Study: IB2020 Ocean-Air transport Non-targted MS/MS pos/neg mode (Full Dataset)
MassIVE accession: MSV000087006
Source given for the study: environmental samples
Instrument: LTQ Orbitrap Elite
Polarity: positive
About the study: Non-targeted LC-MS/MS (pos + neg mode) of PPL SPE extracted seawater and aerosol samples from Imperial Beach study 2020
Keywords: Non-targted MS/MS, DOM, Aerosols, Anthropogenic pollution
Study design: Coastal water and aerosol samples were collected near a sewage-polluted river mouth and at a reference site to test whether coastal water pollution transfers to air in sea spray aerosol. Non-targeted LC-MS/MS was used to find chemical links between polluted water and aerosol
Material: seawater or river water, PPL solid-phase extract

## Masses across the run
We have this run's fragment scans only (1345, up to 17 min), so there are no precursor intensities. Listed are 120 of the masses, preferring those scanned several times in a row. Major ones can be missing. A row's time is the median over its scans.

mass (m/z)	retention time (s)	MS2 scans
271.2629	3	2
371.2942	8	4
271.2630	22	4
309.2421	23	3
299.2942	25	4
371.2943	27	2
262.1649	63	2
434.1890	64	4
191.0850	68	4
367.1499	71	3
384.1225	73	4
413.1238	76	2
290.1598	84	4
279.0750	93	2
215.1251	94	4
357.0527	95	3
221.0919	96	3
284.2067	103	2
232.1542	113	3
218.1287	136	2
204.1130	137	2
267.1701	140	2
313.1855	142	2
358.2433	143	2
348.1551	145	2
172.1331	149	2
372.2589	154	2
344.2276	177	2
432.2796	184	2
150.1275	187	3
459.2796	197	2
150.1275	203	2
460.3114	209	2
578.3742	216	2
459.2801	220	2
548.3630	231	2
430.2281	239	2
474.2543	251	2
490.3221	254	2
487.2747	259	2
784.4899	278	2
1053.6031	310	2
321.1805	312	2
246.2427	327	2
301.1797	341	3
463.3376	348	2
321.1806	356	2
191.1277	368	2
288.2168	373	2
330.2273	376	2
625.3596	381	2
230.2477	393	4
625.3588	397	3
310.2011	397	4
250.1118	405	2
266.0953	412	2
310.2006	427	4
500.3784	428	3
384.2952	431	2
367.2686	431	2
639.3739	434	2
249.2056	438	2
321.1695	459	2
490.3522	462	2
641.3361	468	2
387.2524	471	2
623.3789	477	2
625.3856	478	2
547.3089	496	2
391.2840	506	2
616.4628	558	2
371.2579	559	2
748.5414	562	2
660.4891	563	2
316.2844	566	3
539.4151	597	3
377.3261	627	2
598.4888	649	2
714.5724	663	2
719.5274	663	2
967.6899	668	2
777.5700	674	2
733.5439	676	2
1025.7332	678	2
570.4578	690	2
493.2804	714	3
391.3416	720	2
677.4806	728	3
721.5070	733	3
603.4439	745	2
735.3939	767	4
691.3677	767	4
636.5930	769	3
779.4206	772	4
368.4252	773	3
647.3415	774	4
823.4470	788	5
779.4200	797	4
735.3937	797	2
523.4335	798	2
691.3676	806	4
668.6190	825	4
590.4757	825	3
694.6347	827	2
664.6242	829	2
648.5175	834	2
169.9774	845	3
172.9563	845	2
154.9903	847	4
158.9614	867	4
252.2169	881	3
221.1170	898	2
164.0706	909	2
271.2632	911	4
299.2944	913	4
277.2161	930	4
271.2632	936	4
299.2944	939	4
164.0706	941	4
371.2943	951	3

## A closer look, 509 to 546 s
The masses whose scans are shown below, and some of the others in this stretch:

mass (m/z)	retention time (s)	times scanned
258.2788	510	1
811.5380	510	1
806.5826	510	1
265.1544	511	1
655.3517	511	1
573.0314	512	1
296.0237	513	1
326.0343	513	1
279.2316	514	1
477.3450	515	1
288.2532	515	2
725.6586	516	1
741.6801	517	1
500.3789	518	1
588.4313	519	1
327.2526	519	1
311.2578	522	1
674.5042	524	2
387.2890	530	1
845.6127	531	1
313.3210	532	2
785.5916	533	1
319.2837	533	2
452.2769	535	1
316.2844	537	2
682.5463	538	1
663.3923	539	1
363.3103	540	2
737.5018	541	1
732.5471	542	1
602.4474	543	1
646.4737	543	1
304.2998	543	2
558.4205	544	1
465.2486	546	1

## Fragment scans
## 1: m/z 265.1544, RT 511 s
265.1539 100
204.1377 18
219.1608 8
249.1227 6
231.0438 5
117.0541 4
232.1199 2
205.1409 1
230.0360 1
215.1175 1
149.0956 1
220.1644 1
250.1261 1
Ion formula C14H21N2O3+; adduct and structure open.
Assigned peaks:
  265.1539: precursor
  249.1227: C13H17N2O3+
  215.1175: C13H15N2O+
  204.1377: C13H18NO+
  149.0956: C10H13O+
  117.0541: C5H9O3+

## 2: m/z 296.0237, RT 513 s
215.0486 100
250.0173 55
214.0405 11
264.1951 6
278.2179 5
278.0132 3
Likely Diclofenac, O=C(O)Cc1ccccc1Nc1c(Cl)cccc1Cl (C14H11Cl2NO2, [M+H]+). Class: Benzene and substituted derivatives.
Assigned peaks:
  250.0173: C13H10Cl2N+
  215.0486: C13H10ClN+•
  214.0405: C13H9ClN+
Structure candidates for C14H11Cl2NO2 [M+H]+, most likely first:
  Diclofenac, O=C(O)Cc1ccccc1Nc1c(Cl)cccc1Cl: 80%
  2-[3-amino-2-(2,6-dichlorophenyl)phenyl]acetic acid, Nc1cccc(CC(=O)O)c1-c1c(Cl)cccc1Cl: 5%
  something else: 15%

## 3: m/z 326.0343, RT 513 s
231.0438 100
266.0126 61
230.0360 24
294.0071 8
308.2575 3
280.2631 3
C15H14Cl2NO3+; most likely C15H13Cl2NO3 as [M+H]+. No structure assigned.
Assigned peaks:
  294.0071: C14H10Cl2NO2+
  266.0126: C13H10Cl2NO+
  231.0438: C13H10ClNO+•
  230.0360: C13H9ClNO+
Structure candidates for C15H13Cl2NO3 [M+H]+, most likely first:
  COC(=O)Cc1ccccc1Nc1c(Cl)cc(O)cc1Cl (in silico): 8%
  methyl 2-[2-(2,6-dichloroanilino)-5-hydroxyphenyl]acetate, COC(=O)Cc1cc(O)ccc1Nc1c(Cl)cccc1Cl (in silico): 4%
  COC(=O)Cc1ccccc1Nc1c(Cl)ccc(O)c1Cl (in silico): 4%
  something else: 84%

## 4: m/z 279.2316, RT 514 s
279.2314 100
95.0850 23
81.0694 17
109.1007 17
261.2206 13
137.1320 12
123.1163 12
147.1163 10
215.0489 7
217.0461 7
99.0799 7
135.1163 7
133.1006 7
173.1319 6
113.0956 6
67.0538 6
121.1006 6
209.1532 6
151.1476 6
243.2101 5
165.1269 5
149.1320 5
Probably FA 18:3, C18H30O2, as [M+H]+.
Assigned peaks:
  279.2314: precursor
  261.2206: C18H29O+
  243.2101: C18H27+
  209.1532: C13H21O2+
  165.1269: C11H17O+
  151.1476: C11H19+
  149.1320: C11H17+
  147.1163: C11H15+
  137.1320: C10H17+
  135.1163: C10H15+
  133.1006: C10H13+
  123.1163: C9H15+
  121.1006: C9H13+
  113.0956: C7H13O+
  109.1007: C8H13+
  99.0799: C6H11O+
  95.0850: C7H11+
  81.0694: C6H9+
  67.0538: C5H7+

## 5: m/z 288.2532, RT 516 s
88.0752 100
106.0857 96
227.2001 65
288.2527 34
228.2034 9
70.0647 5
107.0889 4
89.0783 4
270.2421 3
Neutral formula C16H33NO3 ([M+H]+); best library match Lauryl diethanolamide, SMILES CCCCCCCCCCCC(=O)N(CCO)CCO. Chain isomers are possible.
Assigned peaks:
  288.2527: precursor
  270.2421: C16H32NO2+
  227.2001: C14H27O2+
  106.0857: C4H12NO2+
  88.0752: C4H10NO+
  70.0647: C4H8N+

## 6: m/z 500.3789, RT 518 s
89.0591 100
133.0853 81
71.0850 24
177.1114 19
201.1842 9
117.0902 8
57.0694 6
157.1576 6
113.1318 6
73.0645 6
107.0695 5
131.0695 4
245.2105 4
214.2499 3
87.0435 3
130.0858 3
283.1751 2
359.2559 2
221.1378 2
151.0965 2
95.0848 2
[M+NH4]+ of C24H50O9; best candidate, uncertain: CCCCCCCCOCCOCCOCCOCCOCCOCCOCCOCCO. Class: Organooxygen compounds.
Assigned peaks:
  201.1842: C12H25O2+
  177.1114: C8H17O4+
  157.1576: C10H21O+
  133.0853: C6H13O3+
  131.0695: C6H11O3+
  117.0902: C6H13O2+
  113.1318: C8H17+
  107.0695: C4H11O3+
  89.0591: C4H9O2+
  73.0645: C4H9O+
  71.0850: C5H11+
  57.0694: C4H9+
Structure candidates for C24H50O9 [M+NH4]+, most likely first:
  CCCCCCCCOCCOCCOCCOCCOCCOCCOCCOCCO: 65%
  something else: 35%

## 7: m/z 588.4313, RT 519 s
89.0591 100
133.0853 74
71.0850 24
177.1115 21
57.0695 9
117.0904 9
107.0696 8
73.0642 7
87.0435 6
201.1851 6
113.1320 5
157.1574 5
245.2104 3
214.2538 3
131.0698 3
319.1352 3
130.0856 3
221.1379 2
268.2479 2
C28H62NO11+; most likely C28H58O11 as [M+NH4]+. No structure assigned. Class: Organooxygen compounds.
Assigned peaks:
  177.1115: C8H17O4+
  157.1574: C10H21O+
  133.0853: C6H13O3+
  117.0904: C6H13O2+
  113.1320: C8H17+
  107.0696: C4H11O3+
  89.0591: C4H9O2+
  87.0435: C4H7O2+
  73.0642: C4H9O+
  71.0850: C5H11+
  57.0695: C4H9+
Structure candidates for C28H58O11 [M+NH4]+, most likely first:
  CCCCCCCCOCCOCCOCCOCCOCCOCCOCCOCCOCCOCCO: 50%
  CCCCC(CC)COCCOCCOCCOCCOCCOCCOCCOCCOCCOCCO: 6%
  something else: 44%

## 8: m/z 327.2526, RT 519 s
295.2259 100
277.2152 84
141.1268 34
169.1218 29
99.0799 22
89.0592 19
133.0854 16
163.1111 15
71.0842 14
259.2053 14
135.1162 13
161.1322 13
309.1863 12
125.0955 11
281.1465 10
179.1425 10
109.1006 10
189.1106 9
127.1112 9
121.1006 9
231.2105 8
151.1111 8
C19H35O4+; most likely C19H34O4 as [M+H]+. No structure assigned. Class: Fatty Acyls.
Assigned peaks:
  295.2259: C18H31O3+
  277.2152: C18H29O2+
  259.2053: C18H27O+
  231.2105: C17H27+
  189.1106: C9H17O4+
  179.1425: C12H19O+
  169.1218: C10H17O2+
  163.1111: C11H15O+
  161.1322: C12H17+
  151.1111: C10H15O+
  141.1268: C9H17O+
  135.1162: C10H15+
  127.1112: C8H15O+
  125.0955: C8H13O+
  121.1006: C9H13+
  109.1006: C8H13+
  99.0799: C6H11O+
Structure candidates for C19H34O4 [M+H]+, most likely first:
  CCCCCC(=O)CCCC(=O)CCCCCCCC(=O)OC (in silico): 9%
  methyl 9,12-dioxooctadecanoate, CCCCCCC(=O)CCC(=O)CCCCCCCC(=O)OC: 7%
  something else: 84%

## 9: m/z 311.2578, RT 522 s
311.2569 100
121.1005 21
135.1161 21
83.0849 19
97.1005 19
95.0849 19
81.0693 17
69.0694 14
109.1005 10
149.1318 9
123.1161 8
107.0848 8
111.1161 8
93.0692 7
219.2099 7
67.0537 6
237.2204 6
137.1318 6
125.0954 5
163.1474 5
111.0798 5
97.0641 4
C19H35O3+; most likely C19H36O4 as [M+H-H2O]+. No structure assigned.
Assigned peaks:
  311.2569: precursor
  237.2204: C16H29O+
  219.2099: C16H27+
  163.1474: C12H19+
  149.1318: C11H17+
  137.1318: C10H17+
  135.1161: C10H15+
  125.0954: C8H13O+
  123.1161: C9H15+
  121.1005: C9H13+
  111.1161: C8H15+
  111.0798: C7H11O+
  109.1005: C8H13+
  107.0848: C8H11+
  97.1005: C7H13+
  97.0641: C6H9O+
  95.0849: C7H11+
  93.0692: C7H9+
  83.0849: C6H11+
  81.0693: C6H9+
  69.0694: C5H9+
  67.0537: C5H7+

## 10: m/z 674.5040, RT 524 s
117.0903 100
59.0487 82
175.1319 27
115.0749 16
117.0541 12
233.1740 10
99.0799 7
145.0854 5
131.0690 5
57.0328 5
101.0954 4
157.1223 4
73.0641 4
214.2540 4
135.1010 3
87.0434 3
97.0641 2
C33H68O12, seen as [M+NH4]+; assigned to PPG (11), CC(O)COC(C)COC(C)COC(C)COC(C)COC(C)COC(C)COC(C)COC(C)COC(C)COC(C)CO.
Assigned peaks:
  233.1740: C12H25O4+
  175.1319: C9H19O3+
  157.1223: C9H17O2+
  145.0854: C7H13O3+
  131.0690: C6H11O3+
  117.0903: C6H13O2+
  117.0541: C5H9O3+
  115.0749: C6H11O2+
  101.0954: C6H13O+
  99.0799: C6H11O+
  73.0641: C4H9O+
  59.0487: C3H7O+
  57.0328: C3H5O+
Structure candidates for C33H68O12 [M+NH4]+, most likely first:
  PPG (11), CC(O)COC(C)COC(C)COC(C)COC(C)COC(C)COC(C)COC(C)COC(C)COC(C)COC(C)CO: 91%
  something else: 9%

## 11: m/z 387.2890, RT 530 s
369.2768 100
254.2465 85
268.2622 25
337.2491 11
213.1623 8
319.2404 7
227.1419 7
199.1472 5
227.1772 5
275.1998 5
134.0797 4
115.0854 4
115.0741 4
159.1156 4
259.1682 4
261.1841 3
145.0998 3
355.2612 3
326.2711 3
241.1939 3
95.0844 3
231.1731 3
Likely Cholic Acid, Methyl Ester, COC(=O)CCC(C)C1CCC2C3C(O)CC4CC(O)CCC4(C)C3CC(O)C12C or a close isomer (C25H42O5, [M+H-2H2O]+). Much of the strong signal is not assigned to this ion.

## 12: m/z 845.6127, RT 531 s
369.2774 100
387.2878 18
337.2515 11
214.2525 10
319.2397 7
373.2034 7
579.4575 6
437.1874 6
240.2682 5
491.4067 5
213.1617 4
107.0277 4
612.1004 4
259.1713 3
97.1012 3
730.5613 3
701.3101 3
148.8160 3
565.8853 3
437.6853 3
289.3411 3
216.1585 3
Comes out with scan 11, and the two masses fit one molecule, C25H42O5, as [M+H-2H2O]+ there and [2M+H]+ here. The ion is then C50H85O10+.
Assigned peaks:
  579.4575: C35H63O6+
  491.4067: C31H55O4+
  387.2878: C25H39O3+
  369.2774: C25H37O2+
  337.2515: C24H33O+
  319.2397: C24H31+

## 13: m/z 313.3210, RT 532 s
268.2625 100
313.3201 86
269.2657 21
Likely N-[3-(dimethylamino)propyl]tetradecanamide, CCCCCCCCCCCCCC(=O)NCCCN(C)C or a close isomer (C19H40N2O, [M+H]+).
Assigned peaks:
  313.3201: precursor
  268.2625: C17H34NO+

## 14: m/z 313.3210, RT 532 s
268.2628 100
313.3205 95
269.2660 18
Likely N-[3-(dimethylamino)propyl]tetradecanamide, CCCCCCCCCCCCCC(=O)NCCCN(C)C or a close isomer (C19H40N2O, [M+H]+). Class: Fatty Acyls.
Assigned peaks:
  313.3205: precursor
  268.2628: C17H34NO+

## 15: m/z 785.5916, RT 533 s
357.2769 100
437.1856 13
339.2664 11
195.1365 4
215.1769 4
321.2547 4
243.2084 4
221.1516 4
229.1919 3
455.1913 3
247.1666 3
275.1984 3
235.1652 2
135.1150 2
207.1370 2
Ion formula C48H81O8+; adduct and structure open. This scan alone may not settle the call.
Assigned peaks:
  357.2769: C24H37O2+
  339.2664: C24H35O+
  195.1365: C12H19O2+

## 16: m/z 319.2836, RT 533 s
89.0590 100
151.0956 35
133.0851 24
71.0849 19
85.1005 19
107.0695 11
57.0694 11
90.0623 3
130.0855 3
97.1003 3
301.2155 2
Level 2: Triethylene Glycol Monododecyl Ether | C18H38O4 | [M+H]+ | CCCCCCCCCCCCOCCOCCOCCO Chain, branch and double-bond positions are not determined.
Assigned peaks:
  151.0956: C6H15O4+
  107.0695: C4H11O3+
  97.1003: C7H13+
  85.1005: C6H13+
  71.0849: C5H11+
  57.0694: C4H9+

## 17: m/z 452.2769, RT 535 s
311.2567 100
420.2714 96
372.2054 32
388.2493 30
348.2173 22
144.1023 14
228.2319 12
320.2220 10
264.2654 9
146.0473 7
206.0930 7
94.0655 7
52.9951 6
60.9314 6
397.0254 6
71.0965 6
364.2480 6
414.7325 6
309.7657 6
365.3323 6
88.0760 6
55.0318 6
Lipid: LPE 16:1 (C21H42NO7P, [M+H]+).
Assigned peaks:
  311.2567: C19H35O3+
  228.2319: C14H30NO+
  206.0930: C8H17NO3P+
  94.0655: C6H8N+
  88.0760: C4H10NO+

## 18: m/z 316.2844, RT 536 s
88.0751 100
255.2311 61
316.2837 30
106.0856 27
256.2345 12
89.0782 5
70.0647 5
Likely N,N-bis(2-hydroxyethyl)tetradecanamide, CCCCCCCCCCCCCC(=O)N(CCO)CCO or a close isomer (C18H37NO3, [M+H]+). Class: Fatty Acyls.
Assigned peaks:
  316.2837: precursor
  255.2311: C16H31O2+
  106.0856: C4H12NO2+
  88.0751: C4H10NO+
  70.0647: C4H8N+

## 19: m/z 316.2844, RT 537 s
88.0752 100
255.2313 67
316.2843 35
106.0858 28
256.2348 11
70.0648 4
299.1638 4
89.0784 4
Likely N,N-bis(2-hydroxyethyl)tetradecanamide, CCCCCCCCCCCCCC(=O)N(CCO)CCO or a close isomer (C18H37NO3, [M+H]+). Class: Fatty Acyls.
Assigned peaks:
  316.2843: precursor
  255.2313: C16H31O2+
  106.0858: C4H12NO2+
  88.0752: C4H10NO+
  70.0648: C4H8N+

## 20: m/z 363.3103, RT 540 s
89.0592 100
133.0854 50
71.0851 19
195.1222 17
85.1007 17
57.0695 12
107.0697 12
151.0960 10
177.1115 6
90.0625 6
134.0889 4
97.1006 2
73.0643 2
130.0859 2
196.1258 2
Formula C20H42O5, ion [M+H]+. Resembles 3,6,9,12-Tetraoxatetracosan-1-ol (CCCCCCCCCCCCOCCOCCOCCOCCO) but not peak for peak; possibly an isomer. Chain, branch and double-bond positions are not determined.
Assigned peaks:
  195.1222: C8H19O5+
  151.0960: C6H15O4+
  107.0697: C4H11O3+
  97.1006: C7H13+
  85.1007: C6H13+
  73.0643: C4H9O+
  71.0851: C5H11+
  57.0695: C4H9+

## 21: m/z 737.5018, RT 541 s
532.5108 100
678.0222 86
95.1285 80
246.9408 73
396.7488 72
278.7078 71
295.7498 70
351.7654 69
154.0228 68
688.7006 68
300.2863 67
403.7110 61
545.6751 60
Ion formula C36H74NaO13+; adduct and structure open. Another ion of the same compound would help confirm this. Much of the strong signal is not assigned to this ion.

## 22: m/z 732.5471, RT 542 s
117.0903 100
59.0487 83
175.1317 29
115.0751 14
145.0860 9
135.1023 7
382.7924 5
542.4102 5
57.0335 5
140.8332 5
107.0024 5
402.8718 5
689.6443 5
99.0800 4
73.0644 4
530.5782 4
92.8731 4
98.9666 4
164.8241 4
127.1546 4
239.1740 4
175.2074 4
C36H74O13, seen as [M+NH4]+; assigned to PPG (12), CC(O)COC(C)COC(C)COC(C)COC(C)COC(C)COC(C)COC(C)COC(C)COC(C)COC(C)COC(C)CO. Class: Organooxygen compounds.
Assigned peaks:
  175.1317: C9H19O3+
  145.0860: C7H13O3+
  117.0903: C6H13O2+
  115.0751: C6H11O2+
  99.0800: C6H11O+
  73.0644: C4H9O+
  59.0487: C3H7O+
  57.0335: C3H5O+
Structure candidates for C36H74O13 [M+NH4]+, most likely first:
  PPG (12), CC(O)COC(C)COC(C)COC(C)COC(C)COC(C)COC(C)COC(C)COC(C)COC(C)COC(C)COC(C)CO: 91%
  something else: 9%

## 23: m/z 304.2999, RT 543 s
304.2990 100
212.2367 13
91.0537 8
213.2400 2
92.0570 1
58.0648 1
Benzododecinium, CCCCCCCCCCCC[N+](C)(C)Cc1ccccc1 or a close isomer (C21H38N, [M]+). Class: Benzene and substituted derivatives.
Assigned peaks:
  304.2990: precursor
  212.2367: C14H30N+
  91.0537: C7H7+
  58.0648: C3H8N+

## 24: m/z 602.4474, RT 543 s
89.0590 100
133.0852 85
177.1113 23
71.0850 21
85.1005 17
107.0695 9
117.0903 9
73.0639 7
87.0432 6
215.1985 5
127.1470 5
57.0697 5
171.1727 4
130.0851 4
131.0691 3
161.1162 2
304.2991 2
[M+NH4]+ of C29H60O11; best candidate, uncertain: CCCCCCCCCOCCOCCOCCOCCOCCOCCOCCOCCOCCOCCO. Class: Organooxygen compounds.
Assigned peaks:
  215.1985: C13H27O2+
  177.1113: C8H17O4+
  171.1727: C11H23O+
  133.0852: C6H13O3+
  127.1470: C9H19+
  117.0903: C6H13O2+
  107.0695: C4H11O3+
  89.0590: C4H9O2+
  87.0432: C4H7O2+
  85.1005: C6H13+
  73.0639: C4H9O+
  71.0850: C5H11+
  57.0697: C4H9+
Structure candidates for C29H60O11 [M+NH4]+, most likely first:
  CCCCCCCCCOCCOCCOCCOCCOCCOCCOCCOCCOCCOCCO: 60%
  something else: 40%

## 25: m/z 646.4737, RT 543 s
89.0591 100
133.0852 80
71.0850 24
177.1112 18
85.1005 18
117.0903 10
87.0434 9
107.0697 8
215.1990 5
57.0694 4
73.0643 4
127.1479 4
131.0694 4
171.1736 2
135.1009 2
C31H68NO12+; most likely C31H64O12 as [M+NH4]+. No structure assigned. Class: Organooxygen compounds.
Assigned peaks:
  215.1990: C13H27O2+
  177.1112: C8H17O4+
  133.0852: C6H13O3+
  131.0694: C6H11O3+
  127.1479: C9H19+
  117.0903: C6H13O2+
  107.0697: C4H11O3+
  89.0591: C4H9O2+
  87.0434: C4H7O2+
  85.1005: C6H13+
  73.0643: C4H9O+
  71.0850: C5H11+
  57.0694: C4H9+
Structure candidates for C31H64O12 [M+NH4]+, most likely first:
  CCCCCCCCCOCCOCCOCCOCCOCCOCCOCCOCCOCCOCCOCCO: 45%
  something else: 55%

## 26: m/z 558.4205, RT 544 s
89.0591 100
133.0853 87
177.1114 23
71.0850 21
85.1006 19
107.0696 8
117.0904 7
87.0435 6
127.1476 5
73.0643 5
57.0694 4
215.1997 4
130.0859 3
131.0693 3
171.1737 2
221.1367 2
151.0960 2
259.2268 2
[M+NH4]+ of C27H56O10; best candidate, uncertain: CCCCCCCCCOCCOCCOCCOCCOCCOCCOCCOCCOCCO.
Assigned peaks:
  177.1114: C8H17O4+
  133.0853: C6H13O3+
  127.1476: C9H19+
  117.0904: C6H13O2+
  107.0696: C4H11O3+
  89.0591: C4H9O2+
  87.0435: C4H7O2+
  85.1006: C6H13+
  73.0643: C4H9O+
  71.0850: C5H11+
Structure candidates for C27H56O10 [M+NH4]+, most likely first:
  CCCCCCCCCOCCOCCOCCOCCOCCOCCOCCOCCOCCO: 55%
  something else: 45%

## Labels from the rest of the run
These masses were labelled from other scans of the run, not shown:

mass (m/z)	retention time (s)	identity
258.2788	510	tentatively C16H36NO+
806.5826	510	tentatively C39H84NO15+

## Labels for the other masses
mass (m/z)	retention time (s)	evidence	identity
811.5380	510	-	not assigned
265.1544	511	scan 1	C14H21N2O3+
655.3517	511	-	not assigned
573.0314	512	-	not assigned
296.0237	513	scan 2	likely Diclofenac, C14H11Cl2NO2 [M+H]+
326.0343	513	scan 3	probably C15H13Cl2NO3 [M+H]+
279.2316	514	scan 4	likely FA 18:3, C18H30O2 [M+H]+
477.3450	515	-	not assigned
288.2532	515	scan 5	putatively Lauryl diethanolamide or an isomer, C16H33NO3 [M+H]+, usually a lab contaminant
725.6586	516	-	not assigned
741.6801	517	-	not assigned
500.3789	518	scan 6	tentatively CCCCCCCCOCCOCCOCCOCCOCCOCCOCCOCCO, C24H50O9 [M+NH4]+, usually a lab contaminant
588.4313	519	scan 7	probably C28H58O11 [M+NH4]+
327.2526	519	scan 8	probably C19H34O4 [M+H]+
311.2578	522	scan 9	probably C19H36O4 [M+H-H2O]+
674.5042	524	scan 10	PPG (11), C33H68O12 [M+NH4]+, usually a lab contaminant
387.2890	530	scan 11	likely Cholic Acid, Methyl Ester or an isomer, C25H42O5 [M+H-2H2O]+ (the spectrum may be mixed)
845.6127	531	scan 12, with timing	probably [2M+H]+ of the molecule that gives 387.2890 (likely Cholic Acid, Methyl Ester or an isomer)
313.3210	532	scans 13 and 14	likely N-[3-(dimethylamino)propyl]tetradecanamide or an isomer, C19H40N2O [M+H]+, usually a lab contaminant
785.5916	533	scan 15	probably C48H81O8+
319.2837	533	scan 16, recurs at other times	putatively Triethylene Glycol Monododecyl Ether or an isomer, C18H38O4 [M+H]+, usually a lab contaminant (perhaps background, or a peak's tail)
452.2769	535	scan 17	LPE 16:1, C21H42NO7P [M+H]+
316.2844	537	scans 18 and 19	likely N,N-bis(2-hydroxyethyl)tetradecanamide or an isomer, C18H37NO3 [M+H]+, usually a lab contaminant
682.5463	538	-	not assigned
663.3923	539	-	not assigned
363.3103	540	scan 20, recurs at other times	tentatively 3,6,9,12-Tetraoxatetracosan-1-ol or an isomer, C20H42O5 [M+H]+, usually a lab contaminant (perhaps background, or a peak's tail)
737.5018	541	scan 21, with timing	probably [M+Na]+ of the molecule that gives 732.5471 (PPG (12)), usually a lab contaminant
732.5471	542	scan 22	PPG (12), C36H74O13 [M+NH4]+, usually a lab contaminant
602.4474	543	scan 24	tentatively CCCCCCCCCOCCOCCOCCOCCOCCOCCOCCOCCOCCOCCO, C29H60O11 [M+NH4]+, usually a lab contaminant
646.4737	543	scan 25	probably C31H64O12 [M+NH4]+
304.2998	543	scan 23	Benzododecinium or an isomer, C21H38N [M]+, usually a lab contaminant
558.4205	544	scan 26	tentatively CCCCCCCCCOCCOCCOCCOCCOCCOCCOCCOCCOCCO, C27H56O10 [M+NH4]+, usually a lab contaminant
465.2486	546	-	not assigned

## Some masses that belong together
- At 530 s, 2 masses probably come from one molecule, likely Cholic Acid, Methyl Ester or an isomer (C25H42O5): 387.2890 [M+H-2H2O]+ and 845.6127 [2M+H]+.
- At 542 s, 2 masses probably come from one molecule, PPG (12) (C36H74O13), usually a lab contaminant: 732.5471 [M+NH4]+ and 737.5018 [M+Na]+.